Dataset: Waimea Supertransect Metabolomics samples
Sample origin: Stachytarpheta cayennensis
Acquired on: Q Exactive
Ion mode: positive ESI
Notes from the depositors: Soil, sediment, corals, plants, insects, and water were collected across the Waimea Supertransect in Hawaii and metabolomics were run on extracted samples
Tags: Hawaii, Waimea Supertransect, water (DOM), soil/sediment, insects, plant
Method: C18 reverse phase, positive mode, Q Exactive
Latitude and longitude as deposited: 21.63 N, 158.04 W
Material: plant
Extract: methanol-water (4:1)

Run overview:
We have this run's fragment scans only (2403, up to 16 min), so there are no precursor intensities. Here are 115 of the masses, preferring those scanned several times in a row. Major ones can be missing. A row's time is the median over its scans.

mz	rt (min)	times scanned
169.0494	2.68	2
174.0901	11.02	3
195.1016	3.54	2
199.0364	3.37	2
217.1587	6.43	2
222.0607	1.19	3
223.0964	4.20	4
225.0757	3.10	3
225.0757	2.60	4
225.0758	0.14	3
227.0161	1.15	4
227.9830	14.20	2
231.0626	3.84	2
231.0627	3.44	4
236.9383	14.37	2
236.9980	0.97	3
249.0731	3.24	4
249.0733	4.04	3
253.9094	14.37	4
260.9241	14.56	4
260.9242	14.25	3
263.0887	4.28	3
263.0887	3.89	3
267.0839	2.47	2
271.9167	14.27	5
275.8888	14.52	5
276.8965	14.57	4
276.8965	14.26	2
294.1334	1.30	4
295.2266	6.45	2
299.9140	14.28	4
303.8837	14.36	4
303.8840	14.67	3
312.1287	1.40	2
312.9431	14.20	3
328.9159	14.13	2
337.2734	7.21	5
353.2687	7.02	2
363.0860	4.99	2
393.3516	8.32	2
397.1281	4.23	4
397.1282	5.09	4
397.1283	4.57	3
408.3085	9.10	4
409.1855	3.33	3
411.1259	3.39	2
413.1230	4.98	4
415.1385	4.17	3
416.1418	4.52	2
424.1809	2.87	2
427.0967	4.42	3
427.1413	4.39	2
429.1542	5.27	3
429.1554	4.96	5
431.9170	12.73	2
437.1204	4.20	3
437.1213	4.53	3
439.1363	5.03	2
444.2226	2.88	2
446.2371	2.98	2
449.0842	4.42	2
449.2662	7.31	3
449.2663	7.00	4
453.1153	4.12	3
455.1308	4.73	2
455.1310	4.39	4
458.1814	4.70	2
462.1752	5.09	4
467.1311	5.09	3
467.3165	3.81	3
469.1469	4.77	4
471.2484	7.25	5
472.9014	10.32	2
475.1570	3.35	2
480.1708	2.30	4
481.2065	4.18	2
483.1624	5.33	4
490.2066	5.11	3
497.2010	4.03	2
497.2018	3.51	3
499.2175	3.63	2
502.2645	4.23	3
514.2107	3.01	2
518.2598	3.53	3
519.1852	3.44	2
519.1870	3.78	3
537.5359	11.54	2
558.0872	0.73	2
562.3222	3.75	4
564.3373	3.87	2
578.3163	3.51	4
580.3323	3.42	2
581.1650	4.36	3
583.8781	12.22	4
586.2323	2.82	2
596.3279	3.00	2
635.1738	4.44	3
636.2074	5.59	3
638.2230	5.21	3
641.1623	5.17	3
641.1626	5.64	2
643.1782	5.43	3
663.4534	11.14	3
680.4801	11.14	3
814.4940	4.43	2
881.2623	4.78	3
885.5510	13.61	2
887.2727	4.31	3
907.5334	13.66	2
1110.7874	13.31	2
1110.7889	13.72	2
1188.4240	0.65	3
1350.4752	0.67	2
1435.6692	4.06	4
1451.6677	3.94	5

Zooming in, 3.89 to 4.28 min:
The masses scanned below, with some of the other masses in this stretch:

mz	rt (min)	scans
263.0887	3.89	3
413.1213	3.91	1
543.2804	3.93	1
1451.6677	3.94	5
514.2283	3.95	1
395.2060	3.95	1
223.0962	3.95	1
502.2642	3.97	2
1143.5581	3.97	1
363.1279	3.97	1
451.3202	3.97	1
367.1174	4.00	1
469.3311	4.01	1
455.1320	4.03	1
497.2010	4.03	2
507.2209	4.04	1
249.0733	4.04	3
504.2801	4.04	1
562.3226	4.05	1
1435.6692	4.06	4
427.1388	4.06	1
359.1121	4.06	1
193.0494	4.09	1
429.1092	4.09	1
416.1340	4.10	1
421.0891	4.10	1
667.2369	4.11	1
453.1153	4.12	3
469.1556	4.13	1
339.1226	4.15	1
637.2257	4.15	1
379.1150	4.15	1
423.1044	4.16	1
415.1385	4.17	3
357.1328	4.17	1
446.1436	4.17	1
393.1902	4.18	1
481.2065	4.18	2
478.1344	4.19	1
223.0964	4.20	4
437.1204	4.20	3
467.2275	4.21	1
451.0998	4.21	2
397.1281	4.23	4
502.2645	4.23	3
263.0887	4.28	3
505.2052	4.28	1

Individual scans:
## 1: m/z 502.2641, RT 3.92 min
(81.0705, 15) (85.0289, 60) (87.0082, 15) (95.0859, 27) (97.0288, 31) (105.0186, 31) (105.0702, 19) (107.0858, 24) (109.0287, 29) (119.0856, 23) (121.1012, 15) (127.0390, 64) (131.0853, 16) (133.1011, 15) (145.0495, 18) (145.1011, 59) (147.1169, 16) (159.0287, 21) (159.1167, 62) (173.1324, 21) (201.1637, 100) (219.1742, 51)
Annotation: C24H40NO10+; most likely C24H36O10 as [M+NH4]+. No structure assigned. Confidence 0.99. Likely class: Prenol lipids.
Annotated peaks: 81.0705: C6H9+ | 85.0289: C4H5O2+ | 87.0082: C3H3O3+ | 95.0859: C7H11+ | 97.0288: C5H5O2+ | 105.0186: C3H5O4+ | 105.0702: C8H9+ | 107.0858: C8H11+ | 109.0287: C6H5O2+ | 119.0856: C9H11+ | 121.1012: C9H13+ | 127.0390: C6H7O3+ | 131.0853: C10H11+ | 133.1011: C10H13+ | 145.0495: C6H9O4+ | 145.1011: C11H13+ | 147.1169: C11H15+ | 159.0287: C6H7O5+ | 159.1167: C12H15+ | 173.1324: C13H17+ | 201.1637: C15H21+ | 219.1742: C15H23O+

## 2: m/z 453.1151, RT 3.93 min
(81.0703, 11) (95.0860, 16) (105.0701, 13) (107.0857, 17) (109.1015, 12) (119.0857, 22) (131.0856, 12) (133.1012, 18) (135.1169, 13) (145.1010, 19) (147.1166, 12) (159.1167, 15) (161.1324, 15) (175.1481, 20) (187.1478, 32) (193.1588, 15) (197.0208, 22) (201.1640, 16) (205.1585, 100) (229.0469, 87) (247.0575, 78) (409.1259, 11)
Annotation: C22H22NaO9+; most likely C22H22O9 as [M+Na]+. No structure assigned. Confidence 0.92.
Annotated peaks: 81.0703: C6H9+ | 95.0860: C7H11+ | 105.0701: C8H9+ | 107.0857: C8H11+ | 109.1015: C8H13+ | 119.0857: C9H11+ | 131.0856: C10H11+ | 133.1012: C10H13+ | 135.1169: C10H15+ | 145.1010: C11H13+ | 147.1166: C11H15+ | 159.1167: C12H15+ | 161.1324: C12H17+ | 187.1478: C14H19+ | 197.0208: C10H6NaO3+ | 229.0469: C11H10NaO4+ | 247.0575: C11H12NaO5+ | 409.1259: C21H22NaO7+

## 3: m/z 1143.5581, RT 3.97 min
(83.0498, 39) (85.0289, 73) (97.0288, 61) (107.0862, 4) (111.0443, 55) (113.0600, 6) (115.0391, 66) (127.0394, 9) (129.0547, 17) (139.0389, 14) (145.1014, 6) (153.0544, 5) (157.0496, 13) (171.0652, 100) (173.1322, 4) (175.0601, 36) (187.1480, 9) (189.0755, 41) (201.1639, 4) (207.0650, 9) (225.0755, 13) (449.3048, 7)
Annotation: Tentative composition C56H87O24+. Confidence 0.78. Likely class: Prenol lipids.
Annotated peaks: 83.0498: C5H7O+ | 85.0289: C4H5O2+ | 97.0288: C5H5O2+ | 107.0862: C8H11+ | 111.0443: C6H7O2+ | 113.0600: C6H9O2+ | 115.0391: C5H7O3+ | 127.0394: C6H7O3+ | 129.0547: C6H9O3+ | 139.0389: C7H7O3+ | 145.1014: C11H13+ | 153.0544: C8H9O3+ | 157.0496: C7H9O4+ | 171.0652: C8H11O4+ | 173.1322: C13H17+ | 175.0601: C7H11O5+ | 187.1480: C14H19+ | 189.0755: C8H13O5+ | 201.1639: C15H21+ | 207.0650: C11H11O4+ | 225.0755: C11H13O5+ | 449.3048: C30H41O3+

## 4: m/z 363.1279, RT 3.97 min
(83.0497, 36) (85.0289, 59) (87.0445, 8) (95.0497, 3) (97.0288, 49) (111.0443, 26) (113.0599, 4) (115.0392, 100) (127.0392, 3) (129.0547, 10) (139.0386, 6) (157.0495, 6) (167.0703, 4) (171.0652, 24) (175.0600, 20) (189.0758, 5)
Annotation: Tentative composition C15H23O10+. Confidence 0.70.
Annotated peaks: 83.0497: C5H7O+ | 85.0289: C4H5O2+ | 87.0445: C4H7O2+ | 97.0288: C5H5O2+ | 111.0443: C6H7O2+ | 115.0392: C5H7O3+ | 129.0547: C6H9O3+ | 139.0386: C7H7O3+ | 157.0495: C7H9O4+ | 171.0652: C8H11O4+ | 175.0600: C7H11O5+ | 189.0758: C8H13O5+

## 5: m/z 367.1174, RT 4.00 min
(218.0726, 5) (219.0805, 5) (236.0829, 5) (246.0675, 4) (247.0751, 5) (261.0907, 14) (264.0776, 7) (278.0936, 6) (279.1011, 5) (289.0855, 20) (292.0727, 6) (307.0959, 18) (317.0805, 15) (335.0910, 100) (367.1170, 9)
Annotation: C21H19O6+; most likely C21H18O6 as [M+H]+. No structure assigned. Confidence 0.79.
Annotated peaks: 219.0805: C16H11O+ | 247.0751: C17H11O2+ | 261.0907: C18H13O2+ | 279.1011: C18H15O3+ | 289.0855: C19H13O3+ | 317.0805: C20H13O4+ | 335.0910: C20H15O5+ | 367.1170: precursor

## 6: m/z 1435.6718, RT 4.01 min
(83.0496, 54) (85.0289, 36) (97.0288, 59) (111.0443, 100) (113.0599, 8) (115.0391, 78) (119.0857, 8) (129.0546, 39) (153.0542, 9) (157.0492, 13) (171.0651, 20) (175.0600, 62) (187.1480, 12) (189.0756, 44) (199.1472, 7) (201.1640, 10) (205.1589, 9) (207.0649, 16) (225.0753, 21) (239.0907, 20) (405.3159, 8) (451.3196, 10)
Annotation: Low-mass fragments fit 129.0546 C6H9O3+, 119.0857 C9H11+, 115.0391 C5H7O3+, 113.0599 C6H9O2+, 111.0443 C6H7O2+, 97.0288 C5H5O2+, 85.0289 C4H5O2+, 83.0496 C5H7O+.

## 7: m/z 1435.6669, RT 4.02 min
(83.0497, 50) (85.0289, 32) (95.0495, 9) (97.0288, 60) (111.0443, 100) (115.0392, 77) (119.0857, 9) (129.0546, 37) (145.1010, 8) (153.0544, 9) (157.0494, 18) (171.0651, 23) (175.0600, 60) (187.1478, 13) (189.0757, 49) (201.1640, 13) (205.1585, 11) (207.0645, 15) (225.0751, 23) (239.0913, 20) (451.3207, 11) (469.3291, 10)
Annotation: Low-mass fragments fit 153.0544 C8H9O3+, 145.1010 C11H13+, 129.0546 C6H9O3+, 119.0857 C9H11+, 115.0392 C5H7O3+, 111.0443 C6H7O2+, 97.0288 C5H5O2+, 95.0495 C6H7O+, 85.0289 C4H5O2+, 83.0497 C5H7O+.

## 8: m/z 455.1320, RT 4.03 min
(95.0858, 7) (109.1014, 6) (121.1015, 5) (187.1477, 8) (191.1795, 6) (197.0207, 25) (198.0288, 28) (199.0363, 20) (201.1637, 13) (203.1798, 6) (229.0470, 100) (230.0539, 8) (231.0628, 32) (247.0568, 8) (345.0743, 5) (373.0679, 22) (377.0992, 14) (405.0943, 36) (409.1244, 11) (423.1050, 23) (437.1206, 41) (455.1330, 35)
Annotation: Tentative composition C22H24NaO9+. Confidence 0.66.
Annotated peaks: 95.0858: C7H11+ | 109.1014: C8H13+ | 121.1015: C9H13+ | 187.1477: C14H19+ | 197.0207: C10H6NaO3+ | 198.0288: C10H7NaO3+• | 199.0363: C10H8NaO3+ | 201.1637: C15H21+ | 229.0470: C11H10NaO4+ | 231.0628: C11H12NaO4+ | 377.0992: C20H18NaO6+ | 423.1050: C21H20NaO8+ | 437.1206: C22H22NaO8+ | 455.1330: precursor

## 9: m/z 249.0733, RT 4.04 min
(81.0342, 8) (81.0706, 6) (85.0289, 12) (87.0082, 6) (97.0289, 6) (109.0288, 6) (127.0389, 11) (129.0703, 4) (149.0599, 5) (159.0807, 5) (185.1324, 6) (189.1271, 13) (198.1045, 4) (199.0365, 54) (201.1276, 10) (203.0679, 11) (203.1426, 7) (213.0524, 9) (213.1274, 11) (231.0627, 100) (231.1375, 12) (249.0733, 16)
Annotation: Tentatively Genipin, COC(=O)C1=COC(O)C2C(CO)=CCC12 (C11H14O5, [M+Na]+). Confidence 0.57.
Structure candidates for C11H14O5 [M+Na]+, most likely first: Genipin, COC(=O)C1=COC(O)C2C(CO)=CCC12 (0.57) | COC(=O)C1=C2CCC(C)=C2C(O)OC1O (0.05) | not listed (0.38)
Annotated peaks: 81.0342: C5H5O+ | 81.0706: C6H9+ | 85.0289: C4H5O2+ | 87.0082: C3H3O3+ | 97.0289: C5H5O2+ | 109.0288: C6H5O2+ | 127.0389: C6H7O3+ | 149.0599: C9H9O2+ | 203.0679: C10H12NaO3+ | 231.0627: C11H12NaO4+ | 249.0733: precursor

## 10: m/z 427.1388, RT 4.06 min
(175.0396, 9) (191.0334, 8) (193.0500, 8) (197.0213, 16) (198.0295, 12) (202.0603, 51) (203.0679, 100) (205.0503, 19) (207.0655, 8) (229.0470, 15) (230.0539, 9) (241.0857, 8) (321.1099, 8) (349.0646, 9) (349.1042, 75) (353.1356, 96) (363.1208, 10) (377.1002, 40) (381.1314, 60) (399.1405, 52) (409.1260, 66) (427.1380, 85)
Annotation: Likely metal adduct ion. Confidence 0.52.

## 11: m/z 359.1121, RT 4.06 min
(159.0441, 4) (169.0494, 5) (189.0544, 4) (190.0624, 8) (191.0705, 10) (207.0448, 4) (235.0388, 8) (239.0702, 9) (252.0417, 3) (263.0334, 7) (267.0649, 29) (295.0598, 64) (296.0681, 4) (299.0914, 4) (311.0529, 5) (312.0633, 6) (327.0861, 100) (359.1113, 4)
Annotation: C19H19O7+; most likely C19H18O7 as [M+H]+. No structure assigned. Confidence 0.96.
Annotated peaks: 159.0441: C10H7O2+ | 169.0494: C8H9O4+ | 191.0705: C11H11O3+ | 239.0702: C15H11O3+ | 267.0649: C16H11O4+ | 295.0598: C17H11O5+ | 299.0914: C17H15O5+ | 327.0861: C18H15O6+ | 359.1113: precursor

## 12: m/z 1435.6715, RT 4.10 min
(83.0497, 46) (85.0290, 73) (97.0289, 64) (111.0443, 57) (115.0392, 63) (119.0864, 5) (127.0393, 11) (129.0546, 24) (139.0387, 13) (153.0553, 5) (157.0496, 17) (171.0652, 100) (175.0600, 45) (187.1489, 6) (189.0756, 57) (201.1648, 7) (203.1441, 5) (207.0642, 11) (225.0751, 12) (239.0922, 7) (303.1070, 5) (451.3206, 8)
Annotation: Low-mass fragments fit 157.0496 C7H9O4+, 153.0553 C8H9O3+, 139.0387 C7H7O3+, 129.0546 C6H9O3+, 127.0393 C6H7O3+, 115.0392 C5H7O3+, 111.0443 C6H7O2+, 97.0289 C5H5O2+, 85.0290 C4H5O2+, 83.0497 C5H7O+.

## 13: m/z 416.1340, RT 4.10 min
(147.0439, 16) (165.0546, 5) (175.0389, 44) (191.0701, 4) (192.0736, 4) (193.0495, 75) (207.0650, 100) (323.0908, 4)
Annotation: C21H22NO8+; most likely C21H18O8 as [M+NH4]+. No structure assigned. Confidence 0.86.
Annotated peaks: 147.0439: C9H7O2+ | 165.0546: C9H9O3+ | 175.0389: C10H7O3+ | 191.0701: C11H11O3+ | 193.0495: C10H9O4+ | 207.0650: C11H11O4+

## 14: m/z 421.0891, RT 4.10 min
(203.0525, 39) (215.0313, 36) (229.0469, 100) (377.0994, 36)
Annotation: Comes out with scan 13, and the two masses fit one molecule, C21H18O8, as [M+NH4]+ there and [M+Na]+ here. The ion is then C21H18NaO8+.
Annotated peaks: 215.0313: C10H8NaO4+ | 229.0469: C11H10NaO4+ | 377.0994: C20H18NaO6+

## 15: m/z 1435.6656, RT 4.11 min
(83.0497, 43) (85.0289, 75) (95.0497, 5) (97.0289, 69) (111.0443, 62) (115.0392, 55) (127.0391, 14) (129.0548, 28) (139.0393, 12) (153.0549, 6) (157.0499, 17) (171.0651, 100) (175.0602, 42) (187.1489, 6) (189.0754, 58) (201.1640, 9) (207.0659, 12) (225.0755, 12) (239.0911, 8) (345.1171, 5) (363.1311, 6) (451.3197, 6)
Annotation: Low-mass fragments fit 157.0499 C7H9O4+, 153.0549 C8H9O3+, 139.0393 C7H7O3+, 129.0548 C6H9O3+, 127.0391 C6H7O3+, 115.0392 C5H7O3+, 111.0443 C6H7O2+, 97.0289 C5H5O2+, 85.0289 C4H5O2+, 83.0497 C5H7O+.

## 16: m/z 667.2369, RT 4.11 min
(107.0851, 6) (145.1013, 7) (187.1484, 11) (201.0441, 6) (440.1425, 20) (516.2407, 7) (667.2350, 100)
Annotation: Composition C33H40NaO13+; not identified further. Another ion of the same compound would help confirm this.

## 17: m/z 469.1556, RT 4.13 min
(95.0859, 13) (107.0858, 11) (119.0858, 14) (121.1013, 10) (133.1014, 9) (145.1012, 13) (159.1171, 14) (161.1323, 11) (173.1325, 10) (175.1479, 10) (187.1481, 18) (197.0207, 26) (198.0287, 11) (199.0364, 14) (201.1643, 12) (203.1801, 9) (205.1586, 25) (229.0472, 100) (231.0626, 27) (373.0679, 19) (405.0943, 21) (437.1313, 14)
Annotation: Mass differences fit CH4O to 437.1313. Low-mass fragments fit 173.1325 C13H17+, 161.1323 C12H17+, 159.1171 C12H15+, 145.1012 C11H13+, 133.1014 C10H13+, 121.1013 C9H13+, 119.0858 C9H11+, 107.0858 C8H11+, 95.0859 C7H11+.

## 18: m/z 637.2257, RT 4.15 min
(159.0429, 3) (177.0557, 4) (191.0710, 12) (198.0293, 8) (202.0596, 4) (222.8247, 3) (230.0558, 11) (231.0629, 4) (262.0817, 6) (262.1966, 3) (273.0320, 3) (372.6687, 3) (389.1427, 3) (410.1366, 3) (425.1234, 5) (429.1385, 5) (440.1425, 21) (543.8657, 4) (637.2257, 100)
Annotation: Tentative composition C32H38NaO12+. Confidence 0.74.
Structure candidates for C32H38O12 [M+Na]+, most likely first: buddlenol C, COc1cc(C(O)C(CO)Oc2c(OC)cc(C3OCC4C(c5cc(OC)c(O)c(OC)c5)OCC34)cc2OC)ccc1O (0.21) | COc1ccc(C(O)C(CO)Oc2c(OC)cc(C3OCC4C(c5cc(OC)c(O)c(OC)c5)OCC34)cc2OC)cc1O (0.11) | COc1cc(C2OCC3C(c4cc(OC)c(OC(CO)C(O)c5cccc(O)c5OC)c(OC)c4)OCC23)cc(OC)c1O (0.11) | not listed (0.57)
Annotated peaks: 177.0557: C10H9O3+ | 191.0710: C11H11O3+ | 198.0293: C10H7NaO3+• | 202.0596: C10H11NaO3+• | 230.0558: C11H11NaO4+• | 231.0629: C11H12NaO4+ | 262.0817: C12H15NaO5+• | 389.1427: C15H26NaO10+ | 410.1366: C23H22O7+• | 425.1234: C23H21O8+ | 637.2257: precursor

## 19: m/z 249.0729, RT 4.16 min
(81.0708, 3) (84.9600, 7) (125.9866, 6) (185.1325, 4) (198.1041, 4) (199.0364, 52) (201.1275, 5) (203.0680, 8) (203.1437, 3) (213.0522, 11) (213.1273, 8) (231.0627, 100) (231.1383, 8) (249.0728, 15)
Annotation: Tentatively Genipin, COC(=O)C1=COC(O)C2C(CO)=CCC12 (C11H14O5, [M+Na]+). This scan alone may not settle the call. Confidence 0.55.
Structure candidates for C11H14O5 [M+Na]+, most likely first: Genipin, COC(=O)C1=COC(O)C2C(CO)=CCC12 (0.55) | COC(=O)C1=C2CCC(C)=C2C(O)OC1O (0.03) | not listed (0.42)
Annotated peaks: 203.0680: C10H12NaO3+ | 231.0627: C11H12NaO4+ | 249.0728: precursor

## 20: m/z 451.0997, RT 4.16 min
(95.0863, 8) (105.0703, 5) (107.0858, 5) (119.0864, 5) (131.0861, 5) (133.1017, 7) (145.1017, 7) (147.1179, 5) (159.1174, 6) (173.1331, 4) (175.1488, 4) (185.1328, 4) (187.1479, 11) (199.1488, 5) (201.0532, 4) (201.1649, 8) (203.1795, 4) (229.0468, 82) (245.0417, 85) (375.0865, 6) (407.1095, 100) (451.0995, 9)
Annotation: C22H20NaO9+; most likely C22H20O9 as [M+Na]+. No structure assigned. Confidence 0.89.
Annotated peaks: 95.0863: C7H11+ | 105.0703: C8H9+ | 107.0858: C8H11+ | 119.0864: C9H11+ | 131.0861: C10H11+ | 133.1017: C10H13+ | 145.1017: C11H13+ | 147.1179: C11H15+ | 159.1174: C12H15+ | 185.1328: C14H17+ | 229.0468: C11H10NaO4+ | 245.0417: C11H10NaO5+ | 375.0865: C22H15O6+ | 407.1095: C21H20NaO7+ | 451.0995: precursor

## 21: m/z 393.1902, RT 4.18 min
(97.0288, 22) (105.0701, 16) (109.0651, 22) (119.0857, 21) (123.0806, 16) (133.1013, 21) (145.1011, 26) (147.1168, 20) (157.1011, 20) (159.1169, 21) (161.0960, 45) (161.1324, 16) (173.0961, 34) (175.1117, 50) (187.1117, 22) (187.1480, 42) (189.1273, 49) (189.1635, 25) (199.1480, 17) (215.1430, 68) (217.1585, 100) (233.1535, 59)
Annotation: C21H29O7+; most likely C21H28O7 as [M+H]+. No structure assigned. Confidence 0.76.
Annotated peaks: 97.0288: C5H5O2+ | 105.0701: C8H9+ | 109.0651: C7H9O+ | 119.0857: C9H11+ | 123.0806: C8H11O+ | 133.1013: C10H13+ | 145.1011: C11H13+ | 147.1168: C11H15+ | 157.1011: C12H13+ | 159.1169: C12H15+ | 161.0960: C11H13O+ | 161.1324: C12H17+ | 173.0961: C12H13O+ | 175.1117: C12H15O+ | 187.1117: C13H15O+ | 187.1480: C14H19+ | 189.1273: C13H17O+ | 189.1635: C14H21+ | 199.1480: C15H19+ | 215.1430: C15H19O+ | 217.1585: C15H21O+ | 233.1535: C15H21O2+

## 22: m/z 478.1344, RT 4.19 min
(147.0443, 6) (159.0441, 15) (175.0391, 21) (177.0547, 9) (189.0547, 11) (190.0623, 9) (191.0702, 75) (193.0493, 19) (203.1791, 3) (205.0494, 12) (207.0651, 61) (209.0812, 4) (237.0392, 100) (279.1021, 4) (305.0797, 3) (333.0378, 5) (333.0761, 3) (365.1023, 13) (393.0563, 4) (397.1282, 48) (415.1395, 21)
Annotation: Composition C22H24NO11+; not identified further. Confidence 0.96.
Annotated peaks: 147.0443: C9H7O2+ | 159.0441: C10H7O2+ | 175.0391: C10H7O3+ | 177.0547: C10H9O3+ | 189.0547: C11H9O3+ | 191.0702: C11H11O3+ | 193.0493: C10H9O4+ | 205.0494: C11H9O4+ | 207.0651: C11H11O4+ | 209.0812: C11H13O4+ | 237.0392: C11H9O6+ | 365.1023: C21H17O6+

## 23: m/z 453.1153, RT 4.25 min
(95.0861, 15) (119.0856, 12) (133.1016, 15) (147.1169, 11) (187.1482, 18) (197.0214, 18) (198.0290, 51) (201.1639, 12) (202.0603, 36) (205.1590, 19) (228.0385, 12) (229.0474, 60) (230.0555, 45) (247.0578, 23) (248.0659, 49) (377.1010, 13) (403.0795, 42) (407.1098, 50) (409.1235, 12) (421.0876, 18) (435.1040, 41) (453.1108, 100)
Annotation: Tentative formulas, best first: C22H22NaO9+ 0.86. If right, neutral C22H22O9, [M+Na]+. Assuming C22H22NaO9+: fragments: 407.1098 C21H20NaO7+, 377.1010 C20H18NaO6+, 247.0578 C11H12NaO5+, 229.0474 C11H10NaO4+, 197.0214 C10H6NaO3+, 187.1482 C14H19+, 147.1169 C11H15+, 133.1016 C10H13+, 119.0856 C9H11+, 95.0861 C7H11+. Mass differences fit CH2O2 to 407.1098.

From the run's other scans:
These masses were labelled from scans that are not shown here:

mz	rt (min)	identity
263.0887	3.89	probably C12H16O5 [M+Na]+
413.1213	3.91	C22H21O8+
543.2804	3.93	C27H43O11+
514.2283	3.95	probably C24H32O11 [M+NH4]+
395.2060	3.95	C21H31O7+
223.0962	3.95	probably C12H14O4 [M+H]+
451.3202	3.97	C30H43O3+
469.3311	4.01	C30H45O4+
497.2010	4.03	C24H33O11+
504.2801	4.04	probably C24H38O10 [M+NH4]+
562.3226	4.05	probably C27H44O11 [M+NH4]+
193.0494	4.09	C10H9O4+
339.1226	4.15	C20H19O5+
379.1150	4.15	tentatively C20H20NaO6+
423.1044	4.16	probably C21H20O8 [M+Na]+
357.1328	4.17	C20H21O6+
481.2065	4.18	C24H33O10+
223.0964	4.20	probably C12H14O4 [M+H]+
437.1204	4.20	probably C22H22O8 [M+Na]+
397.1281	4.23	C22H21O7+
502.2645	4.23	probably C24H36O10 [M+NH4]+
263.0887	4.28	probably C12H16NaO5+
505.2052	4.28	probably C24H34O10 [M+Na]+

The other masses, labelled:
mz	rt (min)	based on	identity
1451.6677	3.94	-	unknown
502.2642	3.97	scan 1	probably C24H36O10 [M+NH4]+
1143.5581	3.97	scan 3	tentatively C56H87O24+
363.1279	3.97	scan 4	tentatively C15H23O10+
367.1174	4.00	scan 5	probably C21H18O6 [M+H]+
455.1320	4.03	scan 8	tentatively C22H24NaO9+
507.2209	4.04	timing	probably [M+Na]+ of the molecule that gives 502.2642 (C24H36O10)
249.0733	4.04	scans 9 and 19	tentatively Genipin, C11H14O5 [M+Na]+
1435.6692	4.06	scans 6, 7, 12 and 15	unknown
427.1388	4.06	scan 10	probably a metal adduct ion
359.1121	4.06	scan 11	probably C19H18O7 [M+H]+
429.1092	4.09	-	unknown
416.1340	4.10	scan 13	probably C21H18O8 [M+NH4]+
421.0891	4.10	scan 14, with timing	probably [M+Na]+ of the molecule that gives 416.1340 (C21H18O8)
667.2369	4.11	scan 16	probably C33H40NaO13+
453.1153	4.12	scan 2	probably C22H22O9 [M+Na]+
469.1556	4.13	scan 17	unknown
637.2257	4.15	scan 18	tentatively C32H38NaO12+
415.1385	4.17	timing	probably [M+H]+ of the molecule that gives 437.1204 (C22H22O8)
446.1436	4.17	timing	probably [M+NH4]+ of the molecule that gives 451.0998 (C22H20O9)
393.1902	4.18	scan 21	probably C21H28O7 [M+H]+
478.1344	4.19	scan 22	C22H24NO11+
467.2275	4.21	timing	probably [M+H-H2O]+ of the molecule that gives 502.2645 (C24H36O10)
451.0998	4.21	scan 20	probably C22H20O9 [M+Na]+

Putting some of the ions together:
- At 3.97 min, 2 masses probably come from one molecule, C24H36O10: 502.2642 [M+NH4]+ and 507.2209 [M+Na]+.
- At 4.10 min, 2 masses probably come from one molecule, C21H18O8: 416.1340 [M+NH4]+ and 421.0891 [M+Na]+.
- At 4.20 min, 2 masses probably come from one molecule, C22H22O8: 437.1204 [M+Na]+ and 415.1385 [M+H]+.
- At 4.21 min, 2 masses probably come from one molecule, C22H20O9: 451.0998 [M+Na]+ and 446.1436 [M+NH4]+.
- At 4.23 min, 2 masses probably come from one molecule, C24H36O10: 502.2645 [M+NH4]+ and 467.2275 [M+H-H2O]+.